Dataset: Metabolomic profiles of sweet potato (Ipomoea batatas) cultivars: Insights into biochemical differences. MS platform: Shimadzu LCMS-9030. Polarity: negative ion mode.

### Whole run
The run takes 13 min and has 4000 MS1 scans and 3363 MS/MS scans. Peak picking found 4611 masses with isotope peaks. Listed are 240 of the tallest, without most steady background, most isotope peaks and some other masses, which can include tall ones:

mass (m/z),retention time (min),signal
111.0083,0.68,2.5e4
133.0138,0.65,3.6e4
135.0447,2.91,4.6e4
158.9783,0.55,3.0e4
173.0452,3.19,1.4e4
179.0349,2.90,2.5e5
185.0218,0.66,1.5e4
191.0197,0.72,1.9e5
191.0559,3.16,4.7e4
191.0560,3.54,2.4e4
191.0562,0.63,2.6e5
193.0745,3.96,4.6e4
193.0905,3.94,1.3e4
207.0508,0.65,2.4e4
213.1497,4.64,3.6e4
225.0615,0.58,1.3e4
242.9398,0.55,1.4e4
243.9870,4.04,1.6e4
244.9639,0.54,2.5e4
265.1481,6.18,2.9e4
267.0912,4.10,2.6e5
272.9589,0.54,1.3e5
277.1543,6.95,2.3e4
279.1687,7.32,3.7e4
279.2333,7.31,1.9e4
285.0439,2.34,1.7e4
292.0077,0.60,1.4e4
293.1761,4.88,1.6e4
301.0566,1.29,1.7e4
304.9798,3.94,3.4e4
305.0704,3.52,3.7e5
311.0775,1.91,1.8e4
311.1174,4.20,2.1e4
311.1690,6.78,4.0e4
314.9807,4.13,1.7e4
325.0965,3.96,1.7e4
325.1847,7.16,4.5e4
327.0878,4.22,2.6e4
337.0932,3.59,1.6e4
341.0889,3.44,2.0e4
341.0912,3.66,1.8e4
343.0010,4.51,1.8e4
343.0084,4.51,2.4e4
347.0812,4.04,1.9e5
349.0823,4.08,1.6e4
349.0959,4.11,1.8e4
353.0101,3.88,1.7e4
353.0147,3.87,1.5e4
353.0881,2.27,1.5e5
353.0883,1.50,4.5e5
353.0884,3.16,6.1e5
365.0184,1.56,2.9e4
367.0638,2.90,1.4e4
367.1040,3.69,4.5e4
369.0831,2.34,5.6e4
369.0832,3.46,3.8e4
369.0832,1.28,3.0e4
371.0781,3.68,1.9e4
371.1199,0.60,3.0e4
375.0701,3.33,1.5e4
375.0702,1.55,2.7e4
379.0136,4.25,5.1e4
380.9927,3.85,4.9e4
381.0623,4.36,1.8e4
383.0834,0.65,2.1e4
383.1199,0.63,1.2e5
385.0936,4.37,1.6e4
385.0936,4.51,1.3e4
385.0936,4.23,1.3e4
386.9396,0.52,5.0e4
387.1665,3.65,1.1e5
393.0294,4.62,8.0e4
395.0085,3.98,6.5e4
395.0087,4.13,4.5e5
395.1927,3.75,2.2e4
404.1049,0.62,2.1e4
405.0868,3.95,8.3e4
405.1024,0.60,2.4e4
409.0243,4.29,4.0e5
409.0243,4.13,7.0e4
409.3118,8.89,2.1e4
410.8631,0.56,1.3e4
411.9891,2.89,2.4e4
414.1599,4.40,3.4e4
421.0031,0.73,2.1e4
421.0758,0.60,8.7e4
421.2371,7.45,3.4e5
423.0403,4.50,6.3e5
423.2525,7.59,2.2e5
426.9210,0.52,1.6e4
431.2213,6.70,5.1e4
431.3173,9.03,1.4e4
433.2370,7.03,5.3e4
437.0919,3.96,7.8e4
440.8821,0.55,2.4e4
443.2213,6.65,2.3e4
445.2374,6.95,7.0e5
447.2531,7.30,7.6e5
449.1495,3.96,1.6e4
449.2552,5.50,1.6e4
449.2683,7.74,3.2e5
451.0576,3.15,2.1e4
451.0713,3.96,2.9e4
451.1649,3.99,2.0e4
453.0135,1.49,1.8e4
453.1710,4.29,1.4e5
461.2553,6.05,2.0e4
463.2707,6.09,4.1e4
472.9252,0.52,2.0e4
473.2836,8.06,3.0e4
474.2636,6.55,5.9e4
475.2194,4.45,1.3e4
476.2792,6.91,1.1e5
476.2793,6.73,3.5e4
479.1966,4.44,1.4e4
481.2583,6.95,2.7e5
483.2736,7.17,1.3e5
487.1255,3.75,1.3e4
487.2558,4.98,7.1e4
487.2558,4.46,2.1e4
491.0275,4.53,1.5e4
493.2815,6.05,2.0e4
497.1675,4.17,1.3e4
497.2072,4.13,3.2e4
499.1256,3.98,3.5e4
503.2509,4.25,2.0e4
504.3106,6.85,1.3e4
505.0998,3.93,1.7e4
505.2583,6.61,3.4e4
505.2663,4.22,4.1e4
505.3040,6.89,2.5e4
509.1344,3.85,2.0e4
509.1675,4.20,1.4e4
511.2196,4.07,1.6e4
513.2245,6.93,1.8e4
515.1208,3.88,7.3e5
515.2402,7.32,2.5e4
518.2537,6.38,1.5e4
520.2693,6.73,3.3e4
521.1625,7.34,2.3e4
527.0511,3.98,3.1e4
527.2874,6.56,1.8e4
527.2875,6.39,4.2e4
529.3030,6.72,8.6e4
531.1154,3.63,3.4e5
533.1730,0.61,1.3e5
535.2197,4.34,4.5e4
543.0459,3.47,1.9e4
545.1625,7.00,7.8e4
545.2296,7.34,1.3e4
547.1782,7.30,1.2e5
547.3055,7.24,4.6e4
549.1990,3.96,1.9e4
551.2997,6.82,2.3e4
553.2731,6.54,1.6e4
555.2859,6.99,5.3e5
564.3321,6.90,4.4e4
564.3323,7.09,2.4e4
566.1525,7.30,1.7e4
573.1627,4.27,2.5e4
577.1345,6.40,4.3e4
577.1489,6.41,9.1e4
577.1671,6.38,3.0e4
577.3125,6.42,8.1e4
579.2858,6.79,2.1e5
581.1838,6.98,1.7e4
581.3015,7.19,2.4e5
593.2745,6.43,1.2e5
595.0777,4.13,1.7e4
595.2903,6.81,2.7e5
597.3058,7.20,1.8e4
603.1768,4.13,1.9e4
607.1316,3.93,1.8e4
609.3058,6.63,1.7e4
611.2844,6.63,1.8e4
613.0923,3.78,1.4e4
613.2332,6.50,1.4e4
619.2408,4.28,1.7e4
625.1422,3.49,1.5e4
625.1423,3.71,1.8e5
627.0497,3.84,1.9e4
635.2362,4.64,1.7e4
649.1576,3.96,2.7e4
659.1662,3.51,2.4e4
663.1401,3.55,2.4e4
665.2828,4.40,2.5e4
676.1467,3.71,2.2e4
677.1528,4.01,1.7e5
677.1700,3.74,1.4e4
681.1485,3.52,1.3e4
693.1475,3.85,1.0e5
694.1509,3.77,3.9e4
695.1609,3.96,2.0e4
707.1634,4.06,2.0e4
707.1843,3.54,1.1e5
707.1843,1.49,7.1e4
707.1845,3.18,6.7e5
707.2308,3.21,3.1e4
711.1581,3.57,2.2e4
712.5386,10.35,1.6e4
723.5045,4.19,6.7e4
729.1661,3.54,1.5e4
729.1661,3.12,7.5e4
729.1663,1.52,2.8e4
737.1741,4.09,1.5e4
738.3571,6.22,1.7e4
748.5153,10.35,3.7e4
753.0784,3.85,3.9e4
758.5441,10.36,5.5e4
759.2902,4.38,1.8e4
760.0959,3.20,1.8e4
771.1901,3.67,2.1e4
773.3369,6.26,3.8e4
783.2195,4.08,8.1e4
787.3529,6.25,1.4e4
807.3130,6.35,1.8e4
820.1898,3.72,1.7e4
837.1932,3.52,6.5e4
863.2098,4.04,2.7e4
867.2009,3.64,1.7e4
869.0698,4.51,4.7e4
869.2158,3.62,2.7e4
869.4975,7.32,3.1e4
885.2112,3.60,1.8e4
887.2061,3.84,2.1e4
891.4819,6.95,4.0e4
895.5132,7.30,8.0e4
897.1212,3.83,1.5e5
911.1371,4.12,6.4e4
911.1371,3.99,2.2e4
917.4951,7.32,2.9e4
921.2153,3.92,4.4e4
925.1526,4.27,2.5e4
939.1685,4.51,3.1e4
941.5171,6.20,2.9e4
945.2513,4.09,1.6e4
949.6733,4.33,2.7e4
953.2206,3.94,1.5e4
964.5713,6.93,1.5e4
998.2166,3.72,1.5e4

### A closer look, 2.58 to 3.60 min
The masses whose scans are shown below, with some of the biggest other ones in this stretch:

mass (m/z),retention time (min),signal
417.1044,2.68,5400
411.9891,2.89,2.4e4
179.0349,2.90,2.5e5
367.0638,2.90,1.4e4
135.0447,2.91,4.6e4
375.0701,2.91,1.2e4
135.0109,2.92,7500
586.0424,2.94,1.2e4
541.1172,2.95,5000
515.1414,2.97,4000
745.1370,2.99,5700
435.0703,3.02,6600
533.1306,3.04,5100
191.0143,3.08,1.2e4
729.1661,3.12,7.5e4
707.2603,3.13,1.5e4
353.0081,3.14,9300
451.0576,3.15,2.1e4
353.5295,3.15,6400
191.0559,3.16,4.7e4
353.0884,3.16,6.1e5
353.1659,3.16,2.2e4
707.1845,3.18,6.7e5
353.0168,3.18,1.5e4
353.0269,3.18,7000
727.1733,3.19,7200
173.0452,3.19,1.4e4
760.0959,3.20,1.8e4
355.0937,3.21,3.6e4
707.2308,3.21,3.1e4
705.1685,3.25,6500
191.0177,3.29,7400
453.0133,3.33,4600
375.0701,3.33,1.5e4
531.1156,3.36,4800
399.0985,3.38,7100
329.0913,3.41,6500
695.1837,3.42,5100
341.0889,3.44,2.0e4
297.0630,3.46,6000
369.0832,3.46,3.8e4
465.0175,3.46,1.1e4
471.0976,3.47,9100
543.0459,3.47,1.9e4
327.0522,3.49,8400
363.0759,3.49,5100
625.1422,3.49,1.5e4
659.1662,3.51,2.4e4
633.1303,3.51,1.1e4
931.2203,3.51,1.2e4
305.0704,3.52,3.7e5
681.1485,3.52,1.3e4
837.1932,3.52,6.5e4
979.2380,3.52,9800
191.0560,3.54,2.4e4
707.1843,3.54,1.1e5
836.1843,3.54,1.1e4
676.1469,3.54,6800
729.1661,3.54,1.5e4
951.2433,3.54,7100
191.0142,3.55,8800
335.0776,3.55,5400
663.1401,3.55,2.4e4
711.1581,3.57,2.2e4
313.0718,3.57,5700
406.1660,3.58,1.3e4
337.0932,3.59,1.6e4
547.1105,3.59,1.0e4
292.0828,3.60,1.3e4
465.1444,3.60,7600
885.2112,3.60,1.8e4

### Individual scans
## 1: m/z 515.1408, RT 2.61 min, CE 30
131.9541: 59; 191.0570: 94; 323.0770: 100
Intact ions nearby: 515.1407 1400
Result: Ion formula probably C22H27O14-. This scan alone may not settle the call.

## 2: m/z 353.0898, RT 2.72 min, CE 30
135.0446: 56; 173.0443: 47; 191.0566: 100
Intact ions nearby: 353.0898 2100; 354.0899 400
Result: [M-H]- of C16H18O9: Chlorogenic Acid, O=C(C=Cc1ccc(O)c(O)c1)OC1CC(O)(C(=O)O)CC(O)C1O, or an isomer much like it. Confidence 0.94.
Peak assignments: 135.0446 = C8H7O2- | 173.0443 = C7H9O5- loss of C9H8O4 | 191.0566 = C7H11O6- loss of C9H6O3
Ranked candidates for C16H18O9 [M-H]-: Chlorogenic Acid, O=C(C=Cc1ccc(O)c(O)c1)OC1CC(O)(C(=O)O)CC(O)C1O: 46% | Cryptochlorogenic acid, O=C(C=Cc1ccc(O)c(O)c1)OC1C(O)CC(O)(C(=O)O)CC1O: 12% | none of these: 42%

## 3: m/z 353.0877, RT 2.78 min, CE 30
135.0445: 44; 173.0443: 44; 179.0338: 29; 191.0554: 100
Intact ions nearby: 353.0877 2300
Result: Composition C16H17O9-; not identified further. Confidence 1.00. Likely class: Cinnamic acids and derivatives.
Peak assignments: 135.0445 = C8H7O2- | 173.0443 = C7H9O5- loss of C9H8O4 | 179.0338 = C9H7O4- loss of C7H10O5 | 191.0554 = C7H11O6- loss of C9H6O3

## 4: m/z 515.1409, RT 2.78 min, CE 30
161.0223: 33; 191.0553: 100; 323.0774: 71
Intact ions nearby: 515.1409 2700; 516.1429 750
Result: Ion formula probably C22H27O14-. Confidence 0.79.
Peak assignments: 191.0553 = C7H11O6- | 323.0774 = C15H15O8- loss of C7H12O6

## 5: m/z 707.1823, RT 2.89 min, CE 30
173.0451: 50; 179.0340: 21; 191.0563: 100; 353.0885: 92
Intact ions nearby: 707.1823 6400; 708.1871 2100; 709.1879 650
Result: Elutes with scan 2, and the two masses fit one molecule, C16H18O9, as [M-H]- there and [2M-H]- here. So this ion is probably C32H35O18-.
Peak assignments: 173.0451 = C7H9O5- | 179.0340 = C9H7O4- | 191.0563 = C7H11O6- | 353.0885 = C16H17O9-

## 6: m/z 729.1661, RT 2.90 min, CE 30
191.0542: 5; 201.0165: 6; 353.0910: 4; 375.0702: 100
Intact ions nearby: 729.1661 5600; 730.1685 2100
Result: Comes out with scan 2, and together they fit one molecule, C16H18O9, as [M-H]- there and [2M+Na-2H]- here. The ion is then C32H34NaO18-.
Peak assignments: 191.0542 = C5H12NaO6- | 201.0165 = C9H6NaO4-

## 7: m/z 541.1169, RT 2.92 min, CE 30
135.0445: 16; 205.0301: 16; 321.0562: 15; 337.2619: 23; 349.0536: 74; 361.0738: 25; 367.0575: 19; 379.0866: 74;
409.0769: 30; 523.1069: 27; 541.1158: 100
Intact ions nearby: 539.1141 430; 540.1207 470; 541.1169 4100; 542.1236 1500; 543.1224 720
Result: Ion formula probably C30H21O10-. This scan alone may not settle the call.

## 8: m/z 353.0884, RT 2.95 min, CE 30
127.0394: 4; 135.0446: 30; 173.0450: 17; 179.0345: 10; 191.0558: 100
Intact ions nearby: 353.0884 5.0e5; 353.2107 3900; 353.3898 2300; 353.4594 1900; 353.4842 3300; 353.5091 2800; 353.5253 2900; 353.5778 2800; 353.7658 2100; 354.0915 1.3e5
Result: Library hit: Chlorogenic Acid; C16H18O9; [M-H]-; O=C(C=Cc1ccc(O)c(O)c1)OC1CC(O)(C(=O)O)CC(O)C1O. Alternative with the same formula: Cryptochlorogenic acid (O=C(C=Cc1ccc(O)c(O)c1)OC1C(O)CC(O)(C(=O)O)CC1O). Belongs to Organic oxygen compounds / Organooxygen compounds.
Peak assignments: 127.0394 = C6H7O3- | 135.0446 = C8H7O2- | 173.0450 = C7H9O5- loss of C9H8O4 | 191.0558 = C7H11O6- loss of C9H6O3

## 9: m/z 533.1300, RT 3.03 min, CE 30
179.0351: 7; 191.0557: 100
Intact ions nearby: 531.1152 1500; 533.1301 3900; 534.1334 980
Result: Ion C25H25O13-, likely [M-H]- of C25H26O13; structure open. Confidence 0.99. Likely class: Organooxygen compounds.
Peak assignments: 179.0351 = C9H7O4- | 191.0557 = C7H11O6-

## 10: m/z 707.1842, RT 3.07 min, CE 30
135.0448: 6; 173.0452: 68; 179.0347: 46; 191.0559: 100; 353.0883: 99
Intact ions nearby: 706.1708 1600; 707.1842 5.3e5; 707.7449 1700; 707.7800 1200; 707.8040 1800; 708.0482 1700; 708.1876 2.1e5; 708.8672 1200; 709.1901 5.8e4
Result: This mass peaks at the same time as that of scan 2, and the two masses fit one molecule, C16H18O9, as [M-H]- there and [2M-H]- here. That would make the ion C32H35O18-.
Peak assignments: 135.0448 = C8H7O2- | 173.0452 = C7H9O5- | 179.0347 = C9H7O4- | 191.0559 = C7H11O6- | 353.0883 = C16H17O9-

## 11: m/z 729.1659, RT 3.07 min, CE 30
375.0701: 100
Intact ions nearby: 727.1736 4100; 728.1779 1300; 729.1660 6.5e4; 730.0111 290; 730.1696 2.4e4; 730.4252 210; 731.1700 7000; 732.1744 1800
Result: This mass peaks at the same time as that of scan 2, and together they fit one molecule, C16H18O9, as [M-H]- there and [2M+Na-2H]- here. That would make the ion C32H34NaO18-.

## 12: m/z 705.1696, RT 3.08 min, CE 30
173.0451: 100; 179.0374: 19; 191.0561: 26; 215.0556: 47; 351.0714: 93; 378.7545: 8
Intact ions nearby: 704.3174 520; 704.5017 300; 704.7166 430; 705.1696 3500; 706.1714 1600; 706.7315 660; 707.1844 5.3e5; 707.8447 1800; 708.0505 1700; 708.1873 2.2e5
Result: Composition C32H33O18-; not identified further. Confidence 0.98. Likely class: Organooxygen compounds.
Peak assignments: 173.0451 = C7H9O5- | 191.0561 = C7H11O6- | 215.0556 = C9H11O6- | 351.0714 = C16H15O9-

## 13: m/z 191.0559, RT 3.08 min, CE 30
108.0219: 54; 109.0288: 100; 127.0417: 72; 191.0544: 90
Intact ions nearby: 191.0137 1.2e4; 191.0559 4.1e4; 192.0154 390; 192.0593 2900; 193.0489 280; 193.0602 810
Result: This mass peaks at the same time as that of scan 2, whose fragments include this mass, so it may be a piece formed before the scan. Without that clue: Composition C7H11O6-; not identified further. Possibly formed in the source. Confidence 0.97.
Peak assignments: 108.0219 = C6H4O2-• | 109.0288 = C6H5O2- | 191.0544 = C7H11O6- precursor

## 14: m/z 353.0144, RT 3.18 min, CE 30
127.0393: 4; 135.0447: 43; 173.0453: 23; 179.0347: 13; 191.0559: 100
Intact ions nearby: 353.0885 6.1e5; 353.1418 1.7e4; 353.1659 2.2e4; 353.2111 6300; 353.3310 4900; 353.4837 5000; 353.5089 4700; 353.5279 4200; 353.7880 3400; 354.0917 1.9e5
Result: Candidate ion formulas, none certain: C15H13O6S2-, score 0.26. The spectrum may be mixed.

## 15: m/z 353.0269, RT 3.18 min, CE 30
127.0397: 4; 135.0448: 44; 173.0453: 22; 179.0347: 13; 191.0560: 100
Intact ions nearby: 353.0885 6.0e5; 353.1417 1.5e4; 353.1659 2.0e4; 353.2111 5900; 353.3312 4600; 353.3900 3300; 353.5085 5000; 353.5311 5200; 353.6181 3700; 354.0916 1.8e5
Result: Candidate ion formulas, none certain: C11H14O11P-, score 0.24. The spectrum may be mixed.

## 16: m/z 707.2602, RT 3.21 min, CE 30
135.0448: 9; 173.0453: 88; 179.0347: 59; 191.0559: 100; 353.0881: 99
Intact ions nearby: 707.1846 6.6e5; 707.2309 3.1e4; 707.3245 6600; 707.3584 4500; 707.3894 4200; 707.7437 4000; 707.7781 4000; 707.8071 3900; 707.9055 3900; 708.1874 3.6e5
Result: Candidate ion formulas, none certain: C34H43O16-, score 0.20. The spectrum may be mixed.

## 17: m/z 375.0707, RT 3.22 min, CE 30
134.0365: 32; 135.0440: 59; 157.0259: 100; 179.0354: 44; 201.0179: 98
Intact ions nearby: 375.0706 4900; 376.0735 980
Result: Likely Chlorogenic Acid, O=C(C=Cc1ccc(O)c(O)c1)OC1CC(O)(C(=O)O)CC(O)C1O (C16H18O9, [M+Na-2H]-). Confidence 0.80. Likely class: Cinnamic acids and derivatives. Another ion of the same compound would help confirm this.
Peak assignments: 134.0365 = C8H6O2-• | 135.0440 = C8H7O2- (*C=Cc1ccc(O)c(O)c1) | 157.0259 = C8H6NaO2- | 179.0354 = C9H7O4- caffeate

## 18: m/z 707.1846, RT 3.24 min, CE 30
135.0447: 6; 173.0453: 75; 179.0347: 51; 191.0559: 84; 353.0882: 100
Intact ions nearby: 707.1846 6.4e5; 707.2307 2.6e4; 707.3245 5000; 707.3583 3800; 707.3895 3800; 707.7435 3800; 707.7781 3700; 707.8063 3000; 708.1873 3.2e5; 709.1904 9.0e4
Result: This mass peaks at the same time as that of scan 2, and the two masses fit one molecule, C16H18O9, as [M-H]- there and [2M-H]- here. The ion is then C32H35O18-.
Peak assignments: 135.0447 = C8H7O2- | 173.0453 = C7H9O5- | 179.0347 = C9H7O4- | 191.0559 = C7H11O6- | 353.0882 = C16H17O9-

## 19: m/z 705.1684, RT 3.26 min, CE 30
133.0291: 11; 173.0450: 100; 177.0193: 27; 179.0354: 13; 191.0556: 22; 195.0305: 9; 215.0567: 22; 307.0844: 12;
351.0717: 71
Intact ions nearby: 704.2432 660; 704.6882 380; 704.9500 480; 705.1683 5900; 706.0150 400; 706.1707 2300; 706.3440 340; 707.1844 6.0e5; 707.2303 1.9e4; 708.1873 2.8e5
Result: Composition C32H33O18-; not identified further. Confidence 0.98. Likely class: Organooxygen compounds.
Peak assignments: 133.0291 = C8H5O2- | 173.0450 = C7H9O5- | 177.0193 = C9H5O4- | 179.0354 = C9H7O4- | 191.0556 = C7H11O6- | 195.0305 = C9H7O5- | 215.0567 = C9H11O6- | 351.0717 = C16H15O9-

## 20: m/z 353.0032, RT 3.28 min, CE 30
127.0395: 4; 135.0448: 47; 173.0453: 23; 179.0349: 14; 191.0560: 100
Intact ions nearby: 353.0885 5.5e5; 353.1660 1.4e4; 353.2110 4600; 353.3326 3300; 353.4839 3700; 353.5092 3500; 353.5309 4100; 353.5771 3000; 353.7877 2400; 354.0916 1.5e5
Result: Candidate ion formulas, none certain: C10H14N2O6PS2-, score 0.43. The spectrum may be mixed.

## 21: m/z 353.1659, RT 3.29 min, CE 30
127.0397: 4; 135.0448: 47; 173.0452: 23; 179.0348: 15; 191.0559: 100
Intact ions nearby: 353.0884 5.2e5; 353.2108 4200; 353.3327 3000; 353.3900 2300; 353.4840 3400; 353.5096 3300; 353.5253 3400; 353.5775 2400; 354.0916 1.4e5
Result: Candidate ion formulas, none certain: C15H29O7S-, score 0.26. The spectrum may be mixed.

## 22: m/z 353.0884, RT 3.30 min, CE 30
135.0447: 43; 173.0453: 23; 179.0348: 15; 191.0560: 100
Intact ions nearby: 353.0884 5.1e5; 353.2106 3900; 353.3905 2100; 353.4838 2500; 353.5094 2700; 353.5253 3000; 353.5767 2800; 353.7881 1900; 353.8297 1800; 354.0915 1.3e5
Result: [M-H]- of Chlorogenic Acid (C16H18O9); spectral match. O=C(C=Cc1ccc(O)c(O)c1)OC1CC(O)(C(=O)O)CC(O)C1O Could also be Cryptochlorogenic acid (O=C(C=Cc1ccc(O)c(O)c1)OC1C(O)CC(O)(C(=O)O)CC1O). Compound class: Organic oxygen compounds > Organooxygen compounds.
Peak assignments: 135.0447 = C8H7O2- | 173.0453 = C7H9O5- loss of C9H8O4 | 179.0348 = C9H7O4- loss of C7H10O5 | 191.0560 = C7H11O6- loss of C9H6O3

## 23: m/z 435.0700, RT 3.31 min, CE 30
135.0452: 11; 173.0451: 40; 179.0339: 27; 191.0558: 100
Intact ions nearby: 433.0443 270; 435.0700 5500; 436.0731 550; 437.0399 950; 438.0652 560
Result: Ion formula probably C17H20ClO11-. Another ion of the same compound would help confirm this. Confidence 0.72.
Peak assignments: 135.0452 = C8H7O2- | 173.0451 = C7H9O5- | 179.0339 = C9H7O4- | 191.0558 = C7H11O6-

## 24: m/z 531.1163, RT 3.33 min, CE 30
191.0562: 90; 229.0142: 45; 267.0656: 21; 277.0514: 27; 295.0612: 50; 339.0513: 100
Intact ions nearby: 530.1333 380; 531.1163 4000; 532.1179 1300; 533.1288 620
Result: Ion C25H23O13-, likely [M-H]- of C25H24O13; structure open. Confidence 0.99.
Peak assignments: 191.0562 = C7H11O6- | 267.0656 = C16H11O4- | 277.0514 = C17H9O4- | 295.0612 = C17H11O5- | 339.0513 = C18H11O7- loss of C7H12O6
Ranked candidates for C25H24O13 [M-H]-: O=C(O)CC1OCC(O)C(O)C1OC(=O)C1=Cc2cc(O)c(O)cc2C(c2ccc(O)c(O)c2)C1C(=O)O: 50% | none of these: 50%

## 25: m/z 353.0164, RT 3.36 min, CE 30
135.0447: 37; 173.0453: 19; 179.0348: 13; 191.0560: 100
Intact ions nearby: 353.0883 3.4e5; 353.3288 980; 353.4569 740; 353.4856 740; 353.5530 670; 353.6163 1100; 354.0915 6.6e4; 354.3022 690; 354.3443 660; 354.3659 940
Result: Candidate ion formulas, none certain: C15H13O6S2-, score 0.93. Top candidate: [M-H]- of C15H14O6S2. Assuming C15H13O6S2-: assigned product ions: 179.0348 C9H7O4-, 135.0447 C8H7O2-. The spectrum may be mixed.

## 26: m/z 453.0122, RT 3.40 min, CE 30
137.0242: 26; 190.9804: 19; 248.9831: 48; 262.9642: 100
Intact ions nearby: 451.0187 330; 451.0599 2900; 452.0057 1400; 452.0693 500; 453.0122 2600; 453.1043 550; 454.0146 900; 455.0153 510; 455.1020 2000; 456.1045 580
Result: Reads as inorganic or metal-containing ion. This scan alone may not settle the call. Confidence 0.78.

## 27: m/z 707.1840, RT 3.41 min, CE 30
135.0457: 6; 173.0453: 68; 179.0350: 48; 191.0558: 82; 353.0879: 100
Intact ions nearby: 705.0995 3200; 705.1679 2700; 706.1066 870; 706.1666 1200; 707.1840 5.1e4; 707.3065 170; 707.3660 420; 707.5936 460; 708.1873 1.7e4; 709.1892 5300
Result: This mass peaks at the same time as that of scan 2, and together they fit one molecule, C16H18O9, as [M-H]- there and [2M-H]- here. So this ion is probably C32H35O18-.
Peak assignments: 135.0457 = C8H7O2- | 173.0453 = C7H9O5- | 179.0350 = C9H7O4- | 191.0558 = C7H11O6- | 353.0879 = C16H17O9-

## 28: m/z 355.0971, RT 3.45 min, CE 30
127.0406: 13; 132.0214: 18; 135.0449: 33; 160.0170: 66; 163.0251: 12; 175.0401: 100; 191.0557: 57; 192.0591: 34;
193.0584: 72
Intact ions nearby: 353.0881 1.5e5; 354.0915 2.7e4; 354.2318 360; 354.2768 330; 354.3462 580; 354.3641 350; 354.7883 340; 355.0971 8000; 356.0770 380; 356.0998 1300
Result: Tentatively Chlorogenic Acid, O=C(C=Cc1ccc(O)c(O)c1)OC1CC(O)(C(=O)O)CC(O)C1O (C16H18O9, [M-H]-). The selected precursor is its M+2 isotope peak. Confidence 0.58.

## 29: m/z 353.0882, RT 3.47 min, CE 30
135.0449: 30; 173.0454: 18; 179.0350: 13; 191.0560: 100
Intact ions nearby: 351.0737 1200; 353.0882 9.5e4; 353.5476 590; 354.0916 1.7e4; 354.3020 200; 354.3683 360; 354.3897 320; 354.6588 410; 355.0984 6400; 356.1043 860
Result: Neutral formula C16H18O9 ([M-H]-); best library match Chlorogenic Acid, SMILES O=C(C=Cc1ccc(O)c(O)c1)OC1CC(O)(C(=O)O)CC(O)C1O. The spectrum does not separate it from Cryptochlorogenic acid (O=C(C=Cc1ccc(O)c(O)c1)OC1C(O)CC(O)(C(=O)O)CC1O). (Organic oxygen compounds > Organooxygen compounds).
Peak assignments: 135.0449 = C8H7O2- | 173.0454 = C7H9O5- loss of C9H8O4 | 179.0350 = C9H7O4- loss of C7H10O5 | 191.0560 = C7H11O6- loss of C9H6O3

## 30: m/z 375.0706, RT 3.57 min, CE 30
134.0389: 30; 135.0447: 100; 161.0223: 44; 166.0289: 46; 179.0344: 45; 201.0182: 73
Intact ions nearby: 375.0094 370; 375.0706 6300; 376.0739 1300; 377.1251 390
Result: Likely Chlorogenic Acid, O=C(C=Cc1ccc(O)c(O)c1)OC1CC(O)(C(=O)O)CC(O)C1O (C16H18O9, [M+Na-2H]-). Confidence 0.80. Likely class: Cinnamic acids and derivatives. Another ion of the same compound would help confirm this.
Peak assignments: 135.0447 = C8H7O2- (*C=Cc1ccc(O)c(O)c1) | 161.0223 = C7H6NaO3- | 179.0344 = C9H7O4- caffeate

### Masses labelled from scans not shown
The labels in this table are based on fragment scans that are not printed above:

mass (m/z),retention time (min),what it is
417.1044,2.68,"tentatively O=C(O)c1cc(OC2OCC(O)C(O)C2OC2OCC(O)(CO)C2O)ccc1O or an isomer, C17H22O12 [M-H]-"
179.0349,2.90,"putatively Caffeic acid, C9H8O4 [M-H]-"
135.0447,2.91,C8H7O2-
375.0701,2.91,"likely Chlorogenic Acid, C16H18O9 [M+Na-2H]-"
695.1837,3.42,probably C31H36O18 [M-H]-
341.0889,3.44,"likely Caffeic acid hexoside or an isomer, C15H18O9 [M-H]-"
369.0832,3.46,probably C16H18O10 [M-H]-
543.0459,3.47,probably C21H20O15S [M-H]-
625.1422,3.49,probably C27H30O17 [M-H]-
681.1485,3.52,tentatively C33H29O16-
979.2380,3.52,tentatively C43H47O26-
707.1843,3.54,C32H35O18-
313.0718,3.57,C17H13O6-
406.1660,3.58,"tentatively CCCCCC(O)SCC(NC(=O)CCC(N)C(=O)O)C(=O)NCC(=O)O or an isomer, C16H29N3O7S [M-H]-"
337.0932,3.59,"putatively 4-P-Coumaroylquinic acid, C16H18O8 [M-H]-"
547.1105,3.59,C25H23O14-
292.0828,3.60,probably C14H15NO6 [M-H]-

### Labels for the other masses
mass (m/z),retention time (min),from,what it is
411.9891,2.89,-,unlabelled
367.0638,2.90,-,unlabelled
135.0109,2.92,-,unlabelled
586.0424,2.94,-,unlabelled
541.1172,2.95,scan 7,tentatively C30H21O10-
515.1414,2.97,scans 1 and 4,tentatively C22H27O14-
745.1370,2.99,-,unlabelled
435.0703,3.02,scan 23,tentatively C17H20ClO11-
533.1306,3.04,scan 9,probably C25H26O13 [M-H]-
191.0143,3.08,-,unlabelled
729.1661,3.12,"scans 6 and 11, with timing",probably [2M+Na-2H]- of the molecule that gives 353.0884 (Chlorogenic Acid or an isomer)
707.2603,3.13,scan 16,unlabelled
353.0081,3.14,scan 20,unlabelled
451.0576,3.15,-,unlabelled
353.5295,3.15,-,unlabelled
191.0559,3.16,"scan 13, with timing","C7H11O6-, probably an in-source fragment of the molecule that gives 353.0884 (Chlorogenic Acid or an isomer)"
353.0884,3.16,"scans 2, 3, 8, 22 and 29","Chlorogenic Acid or an isomer, C16H18O9 [M-H]-"
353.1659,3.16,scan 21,unlabelled
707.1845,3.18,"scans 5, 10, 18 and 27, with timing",probably [2M-H]- of the molecule that gives 353.0884 (Chlorogenic Acid or an isomer)
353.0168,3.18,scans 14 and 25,unlabelled
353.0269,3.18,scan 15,unlabelled
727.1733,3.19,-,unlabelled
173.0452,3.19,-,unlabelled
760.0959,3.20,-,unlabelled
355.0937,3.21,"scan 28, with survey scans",probably an isotope peak of 353.0884
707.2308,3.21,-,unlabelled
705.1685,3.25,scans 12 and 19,C32H33O18-
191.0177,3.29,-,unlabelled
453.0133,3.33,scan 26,probably an inorganic or metal-containing ion
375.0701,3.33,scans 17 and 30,"likely Chlorogenic Acid, C16H18O9 [M+Na-2H]-"
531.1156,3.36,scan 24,probably C25H24O13 [M-H]-
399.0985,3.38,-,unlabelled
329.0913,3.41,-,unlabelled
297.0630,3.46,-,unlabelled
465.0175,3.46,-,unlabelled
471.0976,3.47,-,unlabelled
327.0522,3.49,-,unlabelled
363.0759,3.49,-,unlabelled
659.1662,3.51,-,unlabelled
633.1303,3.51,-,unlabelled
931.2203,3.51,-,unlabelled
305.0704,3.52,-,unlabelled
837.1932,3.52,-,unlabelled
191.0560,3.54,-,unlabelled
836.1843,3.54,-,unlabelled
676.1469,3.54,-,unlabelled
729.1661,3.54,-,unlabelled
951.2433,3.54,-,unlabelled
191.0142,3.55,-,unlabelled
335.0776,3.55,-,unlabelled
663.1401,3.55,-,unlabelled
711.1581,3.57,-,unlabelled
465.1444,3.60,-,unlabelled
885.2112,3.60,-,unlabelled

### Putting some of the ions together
- At 3.16 min, 4 masses probably come from one molecule, Chlorogenic Acid or an isomer (C16H18O9): 353.0884 [M-H]-, 707.1845 [2M-H]-, 729.1661 [2M+Na-2H]- and 191.0559 fragment.